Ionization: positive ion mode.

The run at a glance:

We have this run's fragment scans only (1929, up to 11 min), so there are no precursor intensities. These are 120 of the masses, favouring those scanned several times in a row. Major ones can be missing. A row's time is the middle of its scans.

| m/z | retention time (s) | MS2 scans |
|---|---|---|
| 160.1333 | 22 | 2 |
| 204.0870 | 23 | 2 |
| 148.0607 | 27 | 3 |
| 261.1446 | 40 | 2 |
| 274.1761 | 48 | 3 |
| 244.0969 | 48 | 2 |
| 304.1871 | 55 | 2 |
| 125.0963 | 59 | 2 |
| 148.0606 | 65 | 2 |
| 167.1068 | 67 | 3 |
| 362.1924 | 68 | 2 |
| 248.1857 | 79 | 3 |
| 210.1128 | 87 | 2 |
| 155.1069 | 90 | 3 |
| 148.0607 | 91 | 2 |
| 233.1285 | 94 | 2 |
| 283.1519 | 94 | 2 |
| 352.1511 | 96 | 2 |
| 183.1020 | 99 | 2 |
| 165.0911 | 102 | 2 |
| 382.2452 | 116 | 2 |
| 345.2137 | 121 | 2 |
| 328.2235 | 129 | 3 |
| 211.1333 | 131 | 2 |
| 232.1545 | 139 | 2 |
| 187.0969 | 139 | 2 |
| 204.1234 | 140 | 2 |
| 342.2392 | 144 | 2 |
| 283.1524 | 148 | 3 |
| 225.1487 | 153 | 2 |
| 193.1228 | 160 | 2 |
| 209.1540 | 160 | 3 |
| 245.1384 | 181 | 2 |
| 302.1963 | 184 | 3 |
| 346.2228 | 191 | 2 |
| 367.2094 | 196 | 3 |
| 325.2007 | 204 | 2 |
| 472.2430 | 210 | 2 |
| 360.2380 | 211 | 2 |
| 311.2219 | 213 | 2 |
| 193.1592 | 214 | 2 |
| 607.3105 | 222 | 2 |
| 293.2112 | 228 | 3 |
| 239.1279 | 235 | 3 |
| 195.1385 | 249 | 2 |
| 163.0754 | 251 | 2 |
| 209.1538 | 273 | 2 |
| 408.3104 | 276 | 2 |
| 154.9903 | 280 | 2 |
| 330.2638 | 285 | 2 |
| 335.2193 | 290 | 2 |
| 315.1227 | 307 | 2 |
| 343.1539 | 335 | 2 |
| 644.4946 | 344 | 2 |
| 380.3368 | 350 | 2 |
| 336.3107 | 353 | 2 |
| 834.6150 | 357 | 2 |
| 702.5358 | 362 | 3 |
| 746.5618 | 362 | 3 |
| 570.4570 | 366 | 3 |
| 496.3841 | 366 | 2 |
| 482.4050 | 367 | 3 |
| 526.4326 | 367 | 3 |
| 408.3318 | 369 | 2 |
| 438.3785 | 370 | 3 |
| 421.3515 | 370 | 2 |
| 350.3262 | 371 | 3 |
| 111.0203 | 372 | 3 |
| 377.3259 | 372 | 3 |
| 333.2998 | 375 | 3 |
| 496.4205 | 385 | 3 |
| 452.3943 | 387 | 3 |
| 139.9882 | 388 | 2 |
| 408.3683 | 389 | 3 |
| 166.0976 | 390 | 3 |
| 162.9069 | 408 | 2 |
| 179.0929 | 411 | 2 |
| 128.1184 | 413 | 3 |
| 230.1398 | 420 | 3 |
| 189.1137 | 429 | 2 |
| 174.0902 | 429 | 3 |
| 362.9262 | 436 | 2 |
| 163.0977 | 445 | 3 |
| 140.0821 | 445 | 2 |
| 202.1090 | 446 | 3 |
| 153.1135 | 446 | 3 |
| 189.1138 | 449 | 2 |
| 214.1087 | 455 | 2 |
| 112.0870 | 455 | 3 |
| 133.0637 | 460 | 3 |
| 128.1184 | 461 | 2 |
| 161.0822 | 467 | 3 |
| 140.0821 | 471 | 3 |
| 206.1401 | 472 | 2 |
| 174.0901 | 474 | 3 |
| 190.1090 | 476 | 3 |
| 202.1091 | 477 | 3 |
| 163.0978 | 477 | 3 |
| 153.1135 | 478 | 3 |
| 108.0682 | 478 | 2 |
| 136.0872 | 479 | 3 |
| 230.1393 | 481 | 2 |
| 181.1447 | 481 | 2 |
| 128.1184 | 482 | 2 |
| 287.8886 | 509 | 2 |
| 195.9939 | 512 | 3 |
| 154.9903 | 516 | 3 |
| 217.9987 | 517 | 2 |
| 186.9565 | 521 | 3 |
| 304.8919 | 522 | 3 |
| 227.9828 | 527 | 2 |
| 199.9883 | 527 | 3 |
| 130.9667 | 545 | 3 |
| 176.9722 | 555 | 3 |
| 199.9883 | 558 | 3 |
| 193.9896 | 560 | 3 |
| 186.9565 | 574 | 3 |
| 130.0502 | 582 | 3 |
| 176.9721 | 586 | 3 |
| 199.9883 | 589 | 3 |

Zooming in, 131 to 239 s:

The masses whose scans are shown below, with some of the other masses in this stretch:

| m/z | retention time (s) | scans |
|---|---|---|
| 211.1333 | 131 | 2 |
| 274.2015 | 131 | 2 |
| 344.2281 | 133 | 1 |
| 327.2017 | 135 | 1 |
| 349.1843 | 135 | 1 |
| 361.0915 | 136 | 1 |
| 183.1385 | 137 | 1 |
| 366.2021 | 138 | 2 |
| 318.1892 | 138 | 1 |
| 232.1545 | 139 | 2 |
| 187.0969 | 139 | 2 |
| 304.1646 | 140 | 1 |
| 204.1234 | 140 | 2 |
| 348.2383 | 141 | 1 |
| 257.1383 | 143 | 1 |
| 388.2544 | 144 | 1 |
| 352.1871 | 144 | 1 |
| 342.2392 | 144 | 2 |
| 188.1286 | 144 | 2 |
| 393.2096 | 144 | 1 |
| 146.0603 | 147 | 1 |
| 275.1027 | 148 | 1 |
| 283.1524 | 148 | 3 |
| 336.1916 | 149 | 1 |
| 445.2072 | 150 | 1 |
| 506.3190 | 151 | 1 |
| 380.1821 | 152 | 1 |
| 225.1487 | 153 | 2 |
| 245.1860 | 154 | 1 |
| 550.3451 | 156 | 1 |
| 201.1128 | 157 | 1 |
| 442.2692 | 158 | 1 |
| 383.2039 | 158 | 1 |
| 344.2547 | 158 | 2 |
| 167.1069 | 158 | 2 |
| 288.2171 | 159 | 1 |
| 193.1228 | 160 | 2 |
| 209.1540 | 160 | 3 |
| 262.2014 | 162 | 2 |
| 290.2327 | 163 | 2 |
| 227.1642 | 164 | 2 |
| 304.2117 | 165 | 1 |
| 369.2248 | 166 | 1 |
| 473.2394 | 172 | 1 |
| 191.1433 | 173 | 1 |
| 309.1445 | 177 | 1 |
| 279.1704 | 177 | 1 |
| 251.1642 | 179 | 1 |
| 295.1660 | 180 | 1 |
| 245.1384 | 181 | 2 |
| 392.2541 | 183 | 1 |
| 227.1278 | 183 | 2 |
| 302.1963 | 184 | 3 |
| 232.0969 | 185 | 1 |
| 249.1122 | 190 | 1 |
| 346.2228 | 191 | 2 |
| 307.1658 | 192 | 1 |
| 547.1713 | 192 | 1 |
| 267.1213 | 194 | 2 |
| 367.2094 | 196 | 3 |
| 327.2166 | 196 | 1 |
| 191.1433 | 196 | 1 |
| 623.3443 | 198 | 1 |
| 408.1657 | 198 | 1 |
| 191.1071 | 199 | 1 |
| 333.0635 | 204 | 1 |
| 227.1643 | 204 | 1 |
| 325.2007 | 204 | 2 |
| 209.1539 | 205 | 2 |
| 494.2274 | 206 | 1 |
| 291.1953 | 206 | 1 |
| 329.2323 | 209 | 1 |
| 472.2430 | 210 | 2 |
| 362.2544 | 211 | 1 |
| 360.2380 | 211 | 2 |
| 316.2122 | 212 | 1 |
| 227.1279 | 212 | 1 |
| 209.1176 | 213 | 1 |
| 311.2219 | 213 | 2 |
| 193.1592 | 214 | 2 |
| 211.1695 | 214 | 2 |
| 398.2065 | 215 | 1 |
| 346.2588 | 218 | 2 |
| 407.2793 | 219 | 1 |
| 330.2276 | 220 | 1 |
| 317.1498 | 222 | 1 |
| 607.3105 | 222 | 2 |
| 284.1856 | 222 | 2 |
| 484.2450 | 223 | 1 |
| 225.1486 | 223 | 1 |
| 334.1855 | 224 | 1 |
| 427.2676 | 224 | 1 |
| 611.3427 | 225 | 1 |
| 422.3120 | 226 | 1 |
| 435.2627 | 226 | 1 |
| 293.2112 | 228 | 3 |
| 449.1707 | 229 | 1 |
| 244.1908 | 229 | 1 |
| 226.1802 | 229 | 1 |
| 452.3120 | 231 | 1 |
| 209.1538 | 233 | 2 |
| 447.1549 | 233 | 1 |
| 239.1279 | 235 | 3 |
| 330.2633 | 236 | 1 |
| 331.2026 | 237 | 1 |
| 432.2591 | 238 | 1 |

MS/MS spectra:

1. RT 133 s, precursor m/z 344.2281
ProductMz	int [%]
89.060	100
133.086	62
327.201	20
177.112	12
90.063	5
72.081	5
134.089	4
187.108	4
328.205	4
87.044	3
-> C14H30O8, seen as [M+NH4]+; assigned to heptaethylene glycol, OCCOCCOCCOCCOCCOCCOCCO. Confidence 0.96.
Chance of each structure for C14H30O8 [M+NH4]+: heptaethylene glycol, OCCOCCOCCOCCOCCOCCOCCO, p=0.96; none of these, p=0.04
Peak formulas, by exact mass: 89.060 C4H9O2+ (*CCOCCO); 133.086 C6H13O3+ (*CCOCCOCCO); 177.112 C8H17O4+ (*CCOCCOCCOCCO); 327.201 C14H31O8+ (loss of NH3)

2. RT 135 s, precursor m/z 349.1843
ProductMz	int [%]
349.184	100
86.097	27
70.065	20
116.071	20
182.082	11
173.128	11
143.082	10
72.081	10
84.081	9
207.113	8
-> Comes out with scan 1, and the two masses fit one molecule, C14H30O8, as [M+NH4]+ there and [M+Na]+ here. Going by this scan only: Small ions: 143.082 C6H11N2O2+, 116.071 C5H10NO2+, 86.097 C5H12N+, 84.081 C5H10N+, 72.081 C4H10N+, 70.065 C4H8N+. No confident formula. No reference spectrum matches.

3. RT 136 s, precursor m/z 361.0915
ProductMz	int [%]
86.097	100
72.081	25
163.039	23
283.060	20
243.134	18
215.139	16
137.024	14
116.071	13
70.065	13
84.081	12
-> Small ions: 116.071 C5H10NO2+, 86.097 C5H12N+, 84.081 C5H10N+, 72.081 C4H10N+, 70.065 C4H8N+. No confident formula. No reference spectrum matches.

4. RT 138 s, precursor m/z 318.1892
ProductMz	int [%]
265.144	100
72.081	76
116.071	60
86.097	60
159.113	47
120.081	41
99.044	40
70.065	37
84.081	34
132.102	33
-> Tentative composition C15H28NO6+. This scan alone may not settle the call. Confidence 0.88.
Peak formulas, by exact mass: 99.044 C5H7O2+; 265.144 C15H21O4+ (loss of 2 H2O + NH3)

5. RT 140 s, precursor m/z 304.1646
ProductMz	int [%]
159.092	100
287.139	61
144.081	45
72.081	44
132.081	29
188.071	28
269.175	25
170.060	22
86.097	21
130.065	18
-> Likely Val-trp, CC(C)C(N)C(=O)NC(Cc1c[nH]c2ccccc12)C(=O)O or a close isomer (C16H21N3O3, [M+H]+). Confidence 0.71.
Peak formulas, by exact mass: 72.081 C4H10N+; 86.097 C5H12N+; 130.065 C9H8N+; 132.081 C9H10N+; 144.081 C10H10N+; 159.092 C10H11N2+; 170.060 C11H8NO+; 188.071 C11H10NO2+; 287.139 C16H19N2O3+ (loss of NH3)

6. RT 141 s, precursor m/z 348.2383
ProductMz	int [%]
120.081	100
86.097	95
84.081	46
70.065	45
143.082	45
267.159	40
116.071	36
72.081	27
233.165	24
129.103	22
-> Small ions: 143.082 C6H11N2O2+, 129.103 C6H13N2O+, 120.081 C8H10N+, 116.071 C5H10NO2+, 86.097 C5H12N+, 84.081 C5H10N+, 72.081 C4H10N+, 70.065 C4H8N+. Formula candidates: C17H34NO6+, score 0.39. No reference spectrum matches.

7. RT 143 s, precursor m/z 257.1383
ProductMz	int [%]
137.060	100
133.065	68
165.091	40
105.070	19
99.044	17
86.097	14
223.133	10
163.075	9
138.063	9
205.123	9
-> Small ions: 105.070 C8H9+, 86.097 C5H12N+. No confident formula. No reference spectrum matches.

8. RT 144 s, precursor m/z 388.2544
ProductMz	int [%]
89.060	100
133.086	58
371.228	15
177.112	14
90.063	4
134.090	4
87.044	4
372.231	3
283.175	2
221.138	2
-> [M+NH4]+ of C16H34O9, probably Octaethylene glycol, OCCOCCOCCOCCOCCOCCOCCOCCO. Confidence 0.90.
Chance of each structure for C16H34O9 [M+NH4]+: Octaethylene glycol, OCCOCCOCCOCCOCCOCCOCCOCCO, p=0.90; none of these, p=0.10
Peak formulas, by exact mass: 89.060 C4H9O2+ (*CCOCCO); 133.086 C6H13O3+ (*CCOCCOCCO); 177.112 C8H17O4+ (*CCOCCOCCOCCO); 371.228 C16H35O9+ (loss of NH3)

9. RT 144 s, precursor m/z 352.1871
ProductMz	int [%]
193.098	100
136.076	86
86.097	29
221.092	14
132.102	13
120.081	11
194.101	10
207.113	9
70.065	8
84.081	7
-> Likely formula C17H25N3O5 ([M+H]+, ion C17H26N3O5+). Confidence 0.98.
Chance of each structure for C17H25N3O5 [M+H]+: Gly-Tyr-Leu, CC(C)CC(NC(=O)C(Cc1ccc(O)cc1)NC(=O)CN)C(=O)O, p=0.23; Gly-Tyr-Ile, CCC(C)C(NC(=O)C(Cc1ccc(O)cc1)NC(=O)CN)C(=O)O, p=0.17; none of these, p=0.60
Peak formulas, by exact mass: 70.065 C4H8N+; 84.081 C5H10N+; 86.097 C5H12N+; 120.081 C8H10N+; 132.102 C6H14NO2+; 136.076 C8H10NO+; 193.098 C10H13N2O2+; 207.113 C11H15N2O2+; 221.092 C11H13N2O3+

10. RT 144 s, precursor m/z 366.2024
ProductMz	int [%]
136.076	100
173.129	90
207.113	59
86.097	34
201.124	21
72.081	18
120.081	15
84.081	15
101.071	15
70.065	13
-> [M+H]+ of C18H27N3O5; a weak lead is Thr-Val-Phe, CC(C)C(NC(=O)C(N)C(C)O)C(=O)NC(Cc1ccccc1)C(=O)O or something close to it. Confidence 0.58.
Peak formulas, by exact mass: 70.065 C4H8N+; 72.081 C4H10N+; 84.081 C5H10N+; 86.097 C5H12N+; 101.071 C4H9N2O+; 120.081 C8H10N+; 136.076 C8H10NO+; 173.129 C8H17N2O2+; 201.124 C9H17N2O3+; 207.113 C11H15N2O2+

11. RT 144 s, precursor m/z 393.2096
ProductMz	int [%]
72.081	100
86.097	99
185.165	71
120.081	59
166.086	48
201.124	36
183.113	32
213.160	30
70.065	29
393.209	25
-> Appears at about the same time as scan 8, and together they fit one molecule, C16H34O9, as [M+NH4]+ there and [M+Na]+ here. Without that clue: Small ions: 120.081 C8H10N+, 86.097 C5H12N+, 72.081 C4H10N+, 70.065 C4H8N+. No confident formula. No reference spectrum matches.

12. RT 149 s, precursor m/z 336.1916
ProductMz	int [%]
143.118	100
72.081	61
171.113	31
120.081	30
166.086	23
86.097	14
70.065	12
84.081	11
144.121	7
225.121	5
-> [M+H]+ of C17H25N3O4; a weak lead is Ala-Val-Phe, CC(N)C(=O)NC(C(=O)NC(Cc1ccccc1)C(=O)O)C(C)C or something close to it. Confidence 0.53.
Chance of each structure for C17H25N3O4 [M+H]+: Ala-Val-Phe, CC(N)C(=O)NC(C(=O)NC(Cc1ccccc1)C(=O)O)C(C)C, p=0.25; Val-Ala-Phe, CC(NC(=O)C(N)C(C)C)C(=O)NC(Cc1ccccc1)C(=O)O, p=0.07; none of these, p=0.68
Peak formulas, by exact mass: 70.065 C4H8N+; 72.081 C4H10N+; 84.081 C5H10N+; 86.097 C5H12N+; 120.081 C8H10N+; 143.118 C7H15N2O+; 166.086 C9H12NO2+; 171.113 C8H15N2O2+

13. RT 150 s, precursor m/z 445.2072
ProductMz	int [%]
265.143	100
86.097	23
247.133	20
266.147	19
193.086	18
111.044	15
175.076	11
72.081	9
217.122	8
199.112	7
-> Neutral losses: C6H12O6 to 265.143. Small ions: 111.044 C6H7O2+, 86.097 C5H12N+, 72.081 C4H10N+. No confident formula. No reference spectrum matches.

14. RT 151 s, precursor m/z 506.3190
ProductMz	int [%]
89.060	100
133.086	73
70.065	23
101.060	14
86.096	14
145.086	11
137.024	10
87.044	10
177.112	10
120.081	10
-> Tentative composition C21H48NO12+. Confidence 0.68.
Peak formulas, by exact mass: 87.044 C4H7O2+; 89.060 C4H9O2+; 101.060 C5H9O2+; 133.086 C6H13O3+; 137.024 C7H5O3+; 145.086 C7H13O3+; 177.112 C8H17O4+

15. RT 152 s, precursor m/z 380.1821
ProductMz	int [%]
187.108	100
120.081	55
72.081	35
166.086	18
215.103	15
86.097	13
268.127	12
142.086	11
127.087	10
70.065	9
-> [M+H]+ of C18H25N3O6; a weak lead is Asp-Val-Phe, CC(C)C(NC(=O)C(N)CC(=O)O)C(=O)NC(Cc1ccccc1)C(=O)O or something close to it. Confidence 0.65. Likely class: Polypeptides.
Peak formulas, by exact mass: 70.065 C4H8N+; 72.081 C4H10N+; 86.097 C5H12N+; 120.081 C8H10N+; 127.087 C6H11N2O+; 142.086 C7H12NO2+; 166.086 C9H12NO2+; 187.108 C8H15N2O3+; 215.103 C9H15N2O4+

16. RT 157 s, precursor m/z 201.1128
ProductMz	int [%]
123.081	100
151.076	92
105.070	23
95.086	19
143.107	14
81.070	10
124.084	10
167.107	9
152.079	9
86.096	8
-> Likely formula C10H16O4 ([M+H]+, ion C10H17O4+). Confidence 0.90.
Chance of each structure for C10H16O4 [M+H]+: COC(=O)C1C(CC=O)CC(O)C1C, p=0.13; COC(=O)C1CC2CCC1C(O)C2O, p=0.05; 2-(4-methoxycarbonylcyclohexyl)acetic acid, COC(=O)C1CCC(CC(=O)O)CC1, p=0.04; methyl 5-(5-oxooxolan-2-yl)pentanoate, COC(=O)CCCCC1CCC(=O)O1, p=0.03; none of these, p=0.75
Peak formulas, by exact mass: 81.070 C6H9+; 95.086 C7H11+; 105.070 C8H9+; 123.081 C8H11O+ (loss of C2H6O3); 143.107 C8H15O2+ (loss of C2H2O2); 151.076 C9H11O2+

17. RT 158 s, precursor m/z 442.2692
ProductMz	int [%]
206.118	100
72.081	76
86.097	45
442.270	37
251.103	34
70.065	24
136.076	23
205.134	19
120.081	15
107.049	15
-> Likely formula C25H35N3O4 ([M+H]+, ion C25H36N3O4+). Confidence 0.82.
Chance of each structure for C25H35N3O4 [M+H]+: NCCCCN(CCCNC(=O)CCc1ccc(O)cc1)C(=O)CCc1ccc(O)cc1 (in silico), p=0.09; O=C(CCc1ccc(O)cc1)NCCCCNCCCNC(=O)CCc1ccc(O)cc1 (in silico), p=0.05; none of these, p=0.86
Peak formulas, by exact mass: 70.065 C4H8N+; 72.081 C4H10N+; 86.097 C5H12N+; 107.049 C7H7O+; 120.081 C8H10N+; 136.076 C8H10NO+; 205.134 C12H17N2O+; 206.118 C12H16NO2+; 251.103 C12H15N2O4+; 442.270 precursor

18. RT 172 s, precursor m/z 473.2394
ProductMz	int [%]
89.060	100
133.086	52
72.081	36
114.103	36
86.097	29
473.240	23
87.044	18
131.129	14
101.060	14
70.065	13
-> Likely formula C24H32N4O6 ([M+H]+, ion C24H33N4O6+). This scan alone may not settle the call. Confidence 0.87.
Peak formulas, by exact mass: 70.065 C4H8N+; 72.081 C4H10N+; 86.097 C5H12N+; 87.044 C4H7O2+; 101.060 C5H9O2+; 114.103 C5H12N3+; 131.129 C5H15N4+; 473.240 precursor

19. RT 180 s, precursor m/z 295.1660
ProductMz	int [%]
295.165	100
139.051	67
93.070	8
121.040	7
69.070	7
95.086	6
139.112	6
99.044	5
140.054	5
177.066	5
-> Likely formula C15H22N2O4 ([M+H]+, ion C15H23N2O4+). Confidence 0.73.
Peak formulas, by exact mass: 69.070 C5H9+; 93.070 C7H9+; 95.086 C7H11+; 99.044 C5H7O2+; 121.040 C6H5N2O+; 139.051 C6H7N2O2+; 139.112 C9H15O+; 177.066 C9H9N2O2+; 295.165 precursor

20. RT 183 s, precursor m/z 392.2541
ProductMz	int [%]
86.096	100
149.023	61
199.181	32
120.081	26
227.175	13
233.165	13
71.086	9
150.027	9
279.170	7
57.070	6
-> [M+H]+ of C21H33N3O4; a weak lead is Leu-Leu-Phe, CC(C)CC(N)C(=O)NC(CC(C)C)C(=O)NC(Cc1ccccc1)C(=O)O or something close to it. Confidence 0.52.
Chance of each structure for C21H33N3O4 [M+H]+: Leu-Leu-Phe, CC(C)CC(N)C(=O)NC(CC(C)C)C(=O)NC(Cc1ccccc1)C(=O)O, p=0.23; Leu-Ile-Phe, CCC(C)C(NC(=O)C(N)CC(C)C)C(=O)NC(Cc1ccccc1)C(=O)O, p=0.10; Ile-Leu-Phe, CCC(C)C(N)C(=O)NC(CC(C)C)C(=O)NC(Cc1ccccc1)C(=O)O, p=0.06; Ile-Ile-Phe, CCC(C)C(N)C(=O)NC(C(=O)NC(Cc1ccccc1)C(=O)O)C(C)CC, p=0.06; none of these, p=0.55
Peak formulas, by exact mass: 57.070 C4H9+; 71.086 C5H11+; 86.096 C5H12N+; 120.081 C8H10N+; 149.023 C8H5O3+; 199.181 C11H23N2O+; 227.175 C12H23N2O2+; 233.165 C14H21N2O+; 279.170 C15H23N2O3+

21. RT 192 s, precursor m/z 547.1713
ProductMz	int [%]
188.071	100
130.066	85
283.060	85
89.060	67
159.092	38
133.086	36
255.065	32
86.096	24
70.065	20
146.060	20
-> Small ions: 159.092 C10H11N2+, 133.086 C6H13O3+, 130.066 C9H8N+, 89.060 C4H9O2+, 86.096 C5H12N+, 70.065 C4H8N+. Formula candidates: C29H27N2O9+, score 0.12. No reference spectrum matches.

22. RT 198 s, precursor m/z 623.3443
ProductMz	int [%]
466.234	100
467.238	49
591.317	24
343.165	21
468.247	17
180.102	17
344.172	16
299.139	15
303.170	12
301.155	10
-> Tentative composition C34H47N4O7+. Confidence 0.66.
Peak formulas, by exact mass: 180.102 C10H14NO2+; 299.139 C17H19N2O3+; 301.155 C17H21N2O3+; 303.170 C17H23N2O3+; 343.165 C19H23N2O4+; 344.172 C16H26NO7+; 466.234 C26H32N3O5+; 591.317 C33H43N4O6+ (loss of CH4O)

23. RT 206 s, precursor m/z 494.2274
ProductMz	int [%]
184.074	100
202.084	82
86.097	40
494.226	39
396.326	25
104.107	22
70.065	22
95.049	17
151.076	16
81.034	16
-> Small ions: 104.107 C5H14NO+, 86.097 C5H12N+, 81.034 C5H5O+, 70.065 C4H8N+. No confident formula. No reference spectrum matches.

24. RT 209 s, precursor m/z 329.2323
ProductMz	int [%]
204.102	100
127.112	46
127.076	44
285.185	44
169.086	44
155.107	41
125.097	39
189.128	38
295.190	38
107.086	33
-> Likely formula C18H32O5 ([M+H]+, ion C18H33O5+). Confidence 0.75.
Peak formulas, by exact mass: 107.086 C8H11+; 125.097 C8H13O+; 127.076 C7H11O2+; 127.112 C8H15O+; 155.107 C9H15O2+; 169.086 C9H13O3+; 295.190 C17H27O4+

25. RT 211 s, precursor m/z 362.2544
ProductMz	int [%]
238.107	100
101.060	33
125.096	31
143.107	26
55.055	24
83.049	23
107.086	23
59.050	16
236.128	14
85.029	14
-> Likely formula C18H32O6 ([M+NH4]+, ion C18H36NO6+). Confidence 0.95.
Chance of each structure for C18H32O6 [M+NH4]+: delta14-10-PhytoF, CCC(O)C=CC1OC(C(O)CCCCCCCC(=O)O)CC1O, p=0.08; FA 18:2+4O, CCC(O)C1CC(O)C(C=CC(O)CCCCCCCC(=O)O)O1, p=0.05; delta10-13-PhytoF, CCC1OC(C(O)C=CC(O)CCCCCCCC(=O)O)CC1O, p=0.05; delta14-9-PhytoF, CCC(O)C=CC(O)C1CC(O)C(CCCCCCCC(=O)O)O1, p=0.04; none of these, p=0.78
Peak formulas, by exact mass: 55.055 C4H7+; 59.050 C3H7O+; 83.049 C5H7O+; 85.029 C4H5O2+; 101.060 C5H9O2+; 107.086 C8H11+; 125.096 C8H13O+; 143.107 C8H15O2+

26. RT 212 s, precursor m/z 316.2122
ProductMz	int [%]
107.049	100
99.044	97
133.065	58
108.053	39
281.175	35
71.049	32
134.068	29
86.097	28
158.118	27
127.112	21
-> Tentative composition C16H30NO5+. Confidence 0.86.
Chance of each structure for C16H26O5 [M+NH4]+: Artemether, COC1OC2OC3(C)CCC4C(C)CCC(C1C)C24OO3, p=0.26; COC1OC(OC(C)=O)C23OCCC2C(C)CCC3C1C, p=0.07; none of these, p=0.67
Peak formulas, by exact mass: 71.049 C4H7O+; 86.097 C5H12N+; 99.044 C5H7O2+; 107.049 C7H7O+; 127.112 C8H15O+; 133.065 C9H9O+; 158.118 C8H16NO2+; 281.175 C16H25O4+ (loss of H2O + NH3)

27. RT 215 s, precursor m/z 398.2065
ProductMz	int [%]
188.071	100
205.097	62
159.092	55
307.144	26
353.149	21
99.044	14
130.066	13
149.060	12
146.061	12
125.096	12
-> Neutral losses: C2H7N to 353.149, C3H9NO2 to 307.144. Small ions: 159.092 C10H11N2+, 130.066 C9H8N+, 125.096 C8H13O+, 99.044 C5H7O2+. No confident formula. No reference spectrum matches.

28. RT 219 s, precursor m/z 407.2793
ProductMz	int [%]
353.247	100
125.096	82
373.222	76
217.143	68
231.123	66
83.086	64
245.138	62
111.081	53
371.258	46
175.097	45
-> Neutral losses: 2 H2O to 371.258, 3 H2O to 353.247. Small ions: 125.096 C8H13O+, 83.086 C6H11+. No confident formula. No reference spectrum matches.

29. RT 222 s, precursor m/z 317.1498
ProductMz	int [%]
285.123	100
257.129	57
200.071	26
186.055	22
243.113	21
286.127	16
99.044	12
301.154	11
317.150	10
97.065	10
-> Likely formula C17H20N2O4 ([M+H]+, ion C17H21N2O4+). Confidence 0.71.
Peak formulas, by exact mass: 97.065 C6H9O+; 99.044 C5H7O2+; 186.055 C11H8NO2+; 200.071 C12H10NO2+; 243.113 C14H15N2O2+ (loss of C3H6O2); 257.129 C15H17N2O2+ (loss of C2H4O2); 285.123 C16H17N2O3+ (loss of CH4O); 317.150 precursor

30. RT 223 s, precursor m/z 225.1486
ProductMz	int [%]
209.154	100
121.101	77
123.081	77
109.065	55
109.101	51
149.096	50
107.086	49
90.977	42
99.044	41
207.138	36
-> Likely formula C13H20O3 ([M+H]+, ion C13H21O3+). Confidence 0.80.
Peak formulas, by exact mass: 99.044 C5H7O2+; 107.086 C8H11+; 109.065 C7H9O+; 109.101 C8H13+; 121.101 C9H13+; 123.081 C8H11O+; 149.096 C10H13O+ (loss of C3H8O2); 207.138 C13H19O2+ (loss of H2O)

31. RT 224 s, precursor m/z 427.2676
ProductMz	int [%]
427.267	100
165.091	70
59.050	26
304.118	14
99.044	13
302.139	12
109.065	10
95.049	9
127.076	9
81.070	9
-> Probably MG 18:1;O3, C21H40O7, as [M+Na]+. Another ion of the same compound would help confirm this. Confidence 0.75.
Peak formulas, by exact mass: 59.050 C3H7O+; 81.070 C6H9+; 95.049 C6H7O+; 99.044 C5H7O2+; 109.065 C7H9O+; 127.076 C7H11O2+; 165.091 C10H13O2+; 427.267 precursor

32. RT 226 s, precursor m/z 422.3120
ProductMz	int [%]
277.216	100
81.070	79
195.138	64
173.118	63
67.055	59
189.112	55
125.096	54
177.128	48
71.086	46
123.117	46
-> Appears at about the same time as scan 31, and together they fit one molecule, C21H40O7, as [M+Na]+ there and [M+NH4]+ here. Probably MG 18:1;O3, C21H40O7, as [M+NH4]+. Confidence 0.84.
Peak formulas, by exact mass: 67.055 C5H7+; 71.086 C5H11+; 81.070 C6H9+; 123.117 C9H15+; 125.096 C8H13O+; 173.118 C9H17O3+; 177.128 C12H17O+; 189.112 C9H17O4+; 195.138 C12H19O2+; 277.216 C18H29O2+

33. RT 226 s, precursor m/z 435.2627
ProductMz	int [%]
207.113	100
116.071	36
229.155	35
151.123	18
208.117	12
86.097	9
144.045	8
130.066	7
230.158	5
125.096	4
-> Tentative composition C22H35N4O5+. Confidence 0.50.
Peak formulas, by exact mass: 86.097 C5H12N+; 116.071 C5H10NO2+; 130.066 C9H8N+; 144.045 C9H6NO+; 151.123 C9H15N2+; 207.113 C11H15N2O2+; 229.155 C11H21N2O3+

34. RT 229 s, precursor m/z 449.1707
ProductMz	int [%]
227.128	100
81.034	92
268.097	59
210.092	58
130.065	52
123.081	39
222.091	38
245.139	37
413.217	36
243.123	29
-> Formula candidates: C25H25N2O6+, score 0.50. Top candidate: [M+H]+ of C25H24N2O6. Under C25H25N2O6+: assigned product ions: 268.097 C16H14NO3+, 222.091 C15H12NO+, 210.092 C14H12NO+, 130.065 C9H8N+, 123.081 C8H11O+, 81.034 C5H5O+. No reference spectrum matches.

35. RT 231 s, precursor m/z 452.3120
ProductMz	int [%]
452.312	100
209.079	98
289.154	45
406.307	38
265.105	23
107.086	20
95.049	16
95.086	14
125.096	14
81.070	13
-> Likely formula C24H41N3O5 ([M+H]+, ion C24H42N3O5+). This scan alone may not settle the call. Confidence 0.74.
Chance of each structure for C24H41N3O5 [M+H]+: O=C(O)CCCCCCCCCCCCCCCCC(=O)NC(Cc1cnc[nH]1)C(=O)O (in silico), p=0.13; none of these, p=0.87
Peak formulas, by exact mass: 81.070 C6H9+; 95.049 C6H7O+; 95.086 C7H11+; 107.086 C8H11+; 125.096 C8H13O+; 209.079 C9H11N3O3+•; 265.105 C12H15N3O4+•; 406.307 C23H40N3O3+ (loss of CH2O2); 452.312 precursor

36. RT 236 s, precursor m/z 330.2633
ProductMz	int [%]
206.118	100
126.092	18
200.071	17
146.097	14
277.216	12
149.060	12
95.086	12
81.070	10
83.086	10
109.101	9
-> Tentative composition C18H36NO4+. This scan alone may not settle the call. Some main peaks are unassigned, so the spectrum may be mixed.

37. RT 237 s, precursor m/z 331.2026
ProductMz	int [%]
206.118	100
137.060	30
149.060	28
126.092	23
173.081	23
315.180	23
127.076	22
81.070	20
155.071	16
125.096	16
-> Small ions: 155.071 C8H11O3+, 127.076 C7H11O2+, 126.092 C7H12NO+, 125.096 C8H13O+, 81.070 C6H9+. No confident formula. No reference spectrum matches.

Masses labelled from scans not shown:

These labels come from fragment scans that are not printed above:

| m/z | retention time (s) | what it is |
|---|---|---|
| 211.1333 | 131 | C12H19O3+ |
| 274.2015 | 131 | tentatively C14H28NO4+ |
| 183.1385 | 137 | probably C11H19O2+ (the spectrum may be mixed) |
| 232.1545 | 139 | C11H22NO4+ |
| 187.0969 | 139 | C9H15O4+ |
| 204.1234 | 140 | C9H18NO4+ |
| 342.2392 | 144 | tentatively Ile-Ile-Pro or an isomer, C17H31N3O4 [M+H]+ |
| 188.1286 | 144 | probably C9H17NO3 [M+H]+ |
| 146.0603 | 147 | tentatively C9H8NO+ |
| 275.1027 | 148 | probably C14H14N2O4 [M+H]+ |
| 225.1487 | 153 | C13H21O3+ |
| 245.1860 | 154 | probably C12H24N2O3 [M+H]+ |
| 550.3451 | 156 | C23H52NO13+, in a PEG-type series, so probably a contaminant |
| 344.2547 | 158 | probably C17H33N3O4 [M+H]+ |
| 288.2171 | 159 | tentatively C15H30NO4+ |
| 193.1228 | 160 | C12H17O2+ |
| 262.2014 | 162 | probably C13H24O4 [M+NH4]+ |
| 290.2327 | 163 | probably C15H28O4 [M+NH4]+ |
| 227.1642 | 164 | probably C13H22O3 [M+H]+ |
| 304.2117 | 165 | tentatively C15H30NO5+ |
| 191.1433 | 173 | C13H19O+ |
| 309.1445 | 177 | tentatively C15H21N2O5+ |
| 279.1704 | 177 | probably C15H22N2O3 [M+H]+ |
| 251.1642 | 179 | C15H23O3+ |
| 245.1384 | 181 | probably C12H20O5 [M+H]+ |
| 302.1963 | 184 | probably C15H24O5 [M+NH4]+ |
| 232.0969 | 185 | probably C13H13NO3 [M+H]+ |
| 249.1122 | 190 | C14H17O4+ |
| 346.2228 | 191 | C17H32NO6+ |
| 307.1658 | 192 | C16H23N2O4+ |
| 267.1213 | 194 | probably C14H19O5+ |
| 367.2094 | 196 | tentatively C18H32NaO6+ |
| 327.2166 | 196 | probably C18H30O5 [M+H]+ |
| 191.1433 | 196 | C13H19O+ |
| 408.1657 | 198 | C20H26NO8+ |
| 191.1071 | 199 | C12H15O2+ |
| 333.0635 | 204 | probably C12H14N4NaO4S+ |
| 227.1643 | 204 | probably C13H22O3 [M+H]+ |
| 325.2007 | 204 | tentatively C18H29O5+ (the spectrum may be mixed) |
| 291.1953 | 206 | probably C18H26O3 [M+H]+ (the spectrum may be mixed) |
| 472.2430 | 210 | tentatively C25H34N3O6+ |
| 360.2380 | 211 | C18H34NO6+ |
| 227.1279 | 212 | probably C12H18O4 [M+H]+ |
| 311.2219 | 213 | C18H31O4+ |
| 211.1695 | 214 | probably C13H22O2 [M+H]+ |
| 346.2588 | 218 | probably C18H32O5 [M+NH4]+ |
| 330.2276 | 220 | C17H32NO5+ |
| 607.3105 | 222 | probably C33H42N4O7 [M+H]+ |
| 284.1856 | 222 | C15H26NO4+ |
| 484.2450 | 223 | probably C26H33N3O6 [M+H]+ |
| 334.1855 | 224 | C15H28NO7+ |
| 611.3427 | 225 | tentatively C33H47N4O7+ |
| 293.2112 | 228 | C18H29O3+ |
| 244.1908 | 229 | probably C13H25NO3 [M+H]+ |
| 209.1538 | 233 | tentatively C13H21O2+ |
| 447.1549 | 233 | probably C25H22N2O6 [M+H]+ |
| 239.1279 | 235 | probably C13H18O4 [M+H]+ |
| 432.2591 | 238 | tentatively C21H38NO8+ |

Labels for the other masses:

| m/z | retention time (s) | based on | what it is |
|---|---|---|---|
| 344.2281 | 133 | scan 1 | heptaethylene glycol, C14H30O8 [M+NH4]+, usually a lab contaminant |
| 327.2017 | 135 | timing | probably [M+H]+ of the molecule that gives 344.2281 (heptaethylene glycol), usually a lab contaminant |
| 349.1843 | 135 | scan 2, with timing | probably [M+Na]+ of the molecule that gives 344.2281 (heptaethylene glycol), usually a lab contaminant |
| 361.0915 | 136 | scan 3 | no label |
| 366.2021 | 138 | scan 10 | tentatively Thr-Val-Phe or an isomer, C18H27N3O5 [M+H]+ |
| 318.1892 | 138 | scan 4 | tentatively C15H28NO6+ |
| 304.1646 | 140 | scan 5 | likely Val-trp or an isomer, C16H21N3O3 [M+H]+ |
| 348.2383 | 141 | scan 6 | no label |
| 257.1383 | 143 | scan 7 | no label |
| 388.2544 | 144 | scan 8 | likely Octaethylene glycol, C16H34O9 [M+NH4]+, usually a lab contaminant |
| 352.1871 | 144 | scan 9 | probably C17H25N3O5 [M+H]+ |
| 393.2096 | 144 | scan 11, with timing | probably [M+Na]+ of the molecule that gives 388.2544 (likely Octaethylene glycol), usually a lab contaminant |
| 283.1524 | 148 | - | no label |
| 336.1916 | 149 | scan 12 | tentatively Ala-Val-Phe or an isomer, C17H25N3O4 [M+H]+ |
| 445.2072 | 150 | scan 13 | no label |
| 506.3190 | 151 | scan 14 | tentatively C21H48NO12+, in a PEG-type series, so probably a contaminant |
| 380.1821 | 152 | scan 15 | tentatively Asp-Val-Phe or an isomer, C18H25N3O6 [M+H]+ |
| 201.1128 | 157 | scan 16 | probably C10H16O4 [M+H]+ |
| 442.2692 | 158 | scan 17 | probably C25H35N3O4 [M+H]+ |
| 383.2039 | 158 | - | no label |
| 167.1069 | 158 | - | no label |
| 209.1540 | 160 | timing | probably [M+H-H2O]+ of the molecule that gives 227.1642 (C13H22O3) |
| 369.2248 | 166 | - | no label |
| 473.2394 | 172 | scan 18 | probably C24H32N4O6 [M+H]+ |
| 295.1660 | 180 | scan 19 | probably C15H22N2O4 [M+H]+ |
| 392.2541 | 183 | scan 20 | tentatively Leu-Leu-Phe or an isomer, C21H33N3O4 [M+H]+ |
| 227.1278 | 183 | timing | probably [M+H-H2O]+ of the molecule that gives 245.1384 (C12H20O5) |
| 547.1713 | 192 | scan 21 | no label |
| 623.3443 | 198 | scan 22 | tentatively C34H47N4O7+ |
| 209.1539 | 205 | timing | probably [M+H-H2O]+ of the molecule that gives 227.1643 (C13H22O3) |
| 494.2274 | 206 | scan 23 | no label |
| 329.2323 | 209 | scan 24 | probably C18H32O5 [M+H]+ |
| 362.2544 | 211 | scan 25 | probably C18H32O6 [M+NH4]+ |
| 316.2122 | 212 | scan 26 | tentatively C16H30NO5+ |
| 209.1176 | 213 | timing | probably [M+H-H2O]+ of the molecule that gives 227.1279 (C12H18O4) |
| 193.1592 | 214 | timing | probably [M+H-H2O]+ of the molecule that gives 211.1695 (C13H22O2) |
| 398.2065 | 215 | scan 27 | no label |
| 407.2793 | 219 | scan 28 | no label |
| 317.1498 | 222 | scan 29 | probably C17H20N2O4 [M+H]+ |
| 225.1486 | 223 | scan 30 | probably C13H20O3 [M+H]+ |
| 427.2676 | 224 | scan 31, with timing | probably [M+Na]+ of the molecule that gives 422.3120 (likely MG 18:1;O3) |
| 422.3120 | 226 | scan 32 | likely MG 18:1;O3, C21H40O7 [M+NH4]+ |
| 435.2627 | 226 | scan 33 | tentatively C22H35N4O5+ |
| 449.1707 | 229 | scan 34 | no label |
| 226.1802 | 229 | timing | probably [M+H-H2O]+ of the molecule that gives 244.1908 (C13H25NO3) |
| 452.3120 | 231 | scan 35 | probably C24H41N3O5 [M+H]+ |
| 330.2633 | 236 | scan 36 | tentatively C18H36NO4+ (the spectrum may be mixed) |
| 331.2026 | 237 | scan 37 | no label |

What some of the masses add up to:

- At 133 s, 3 masses probably come from one molecule, heptaethylene glycol (C14H30O8), usually a lab contaminant: 344.2281 [M+NH4]+, 327.2017 [M+H]+ and 349.1843 [M+Na]+.
- At 144 s, 2 masses probably come from one molecule, likely Octaethylene glycol (C16H34O9), usually a lab contaminant: 388.2544 [M+NH4]+ and 393.2096 [M+Na]+.
- At 164 s, 2 masses probably come from one molecule, C13H22O3: 227.1642 [M+H]+ and 209.1540 [M+H-H2O]+.
- At 181 s, 2 masses probably come from one molecule, C12H20O5: 245.1384 [M+H]+ and 227.1278 [M+H-H2O]+.
- At 204 s, 2 masses probably come from one molecule, C13H22O3: 227.1643 [M+H]+ and 209.1539 [M+H-H2O]+.
- At 212 s, 2 masses probably come from one molecule, C12H18O4: 227.1279 [M+H]+ and 209.1176 [M+H-H2O]+.
- At 214 s, 2 masses probably come from one molecule, C13H22O2: 211.1695 [M+H]+ and 193.1592 [M+H-H2O]+.
- At 226 s, 2 masses probably come from one molecule, likely MG 18:1;O3 (C21H40O7): 422.3120 [M+NH4]+ and 427.2676 [M+Na]+.
- At 229 s, 2 masses probably come from one molecule, C13H25NO3: 244.1908 [M+H]+ and 226.1802 [M+H-H2O]+.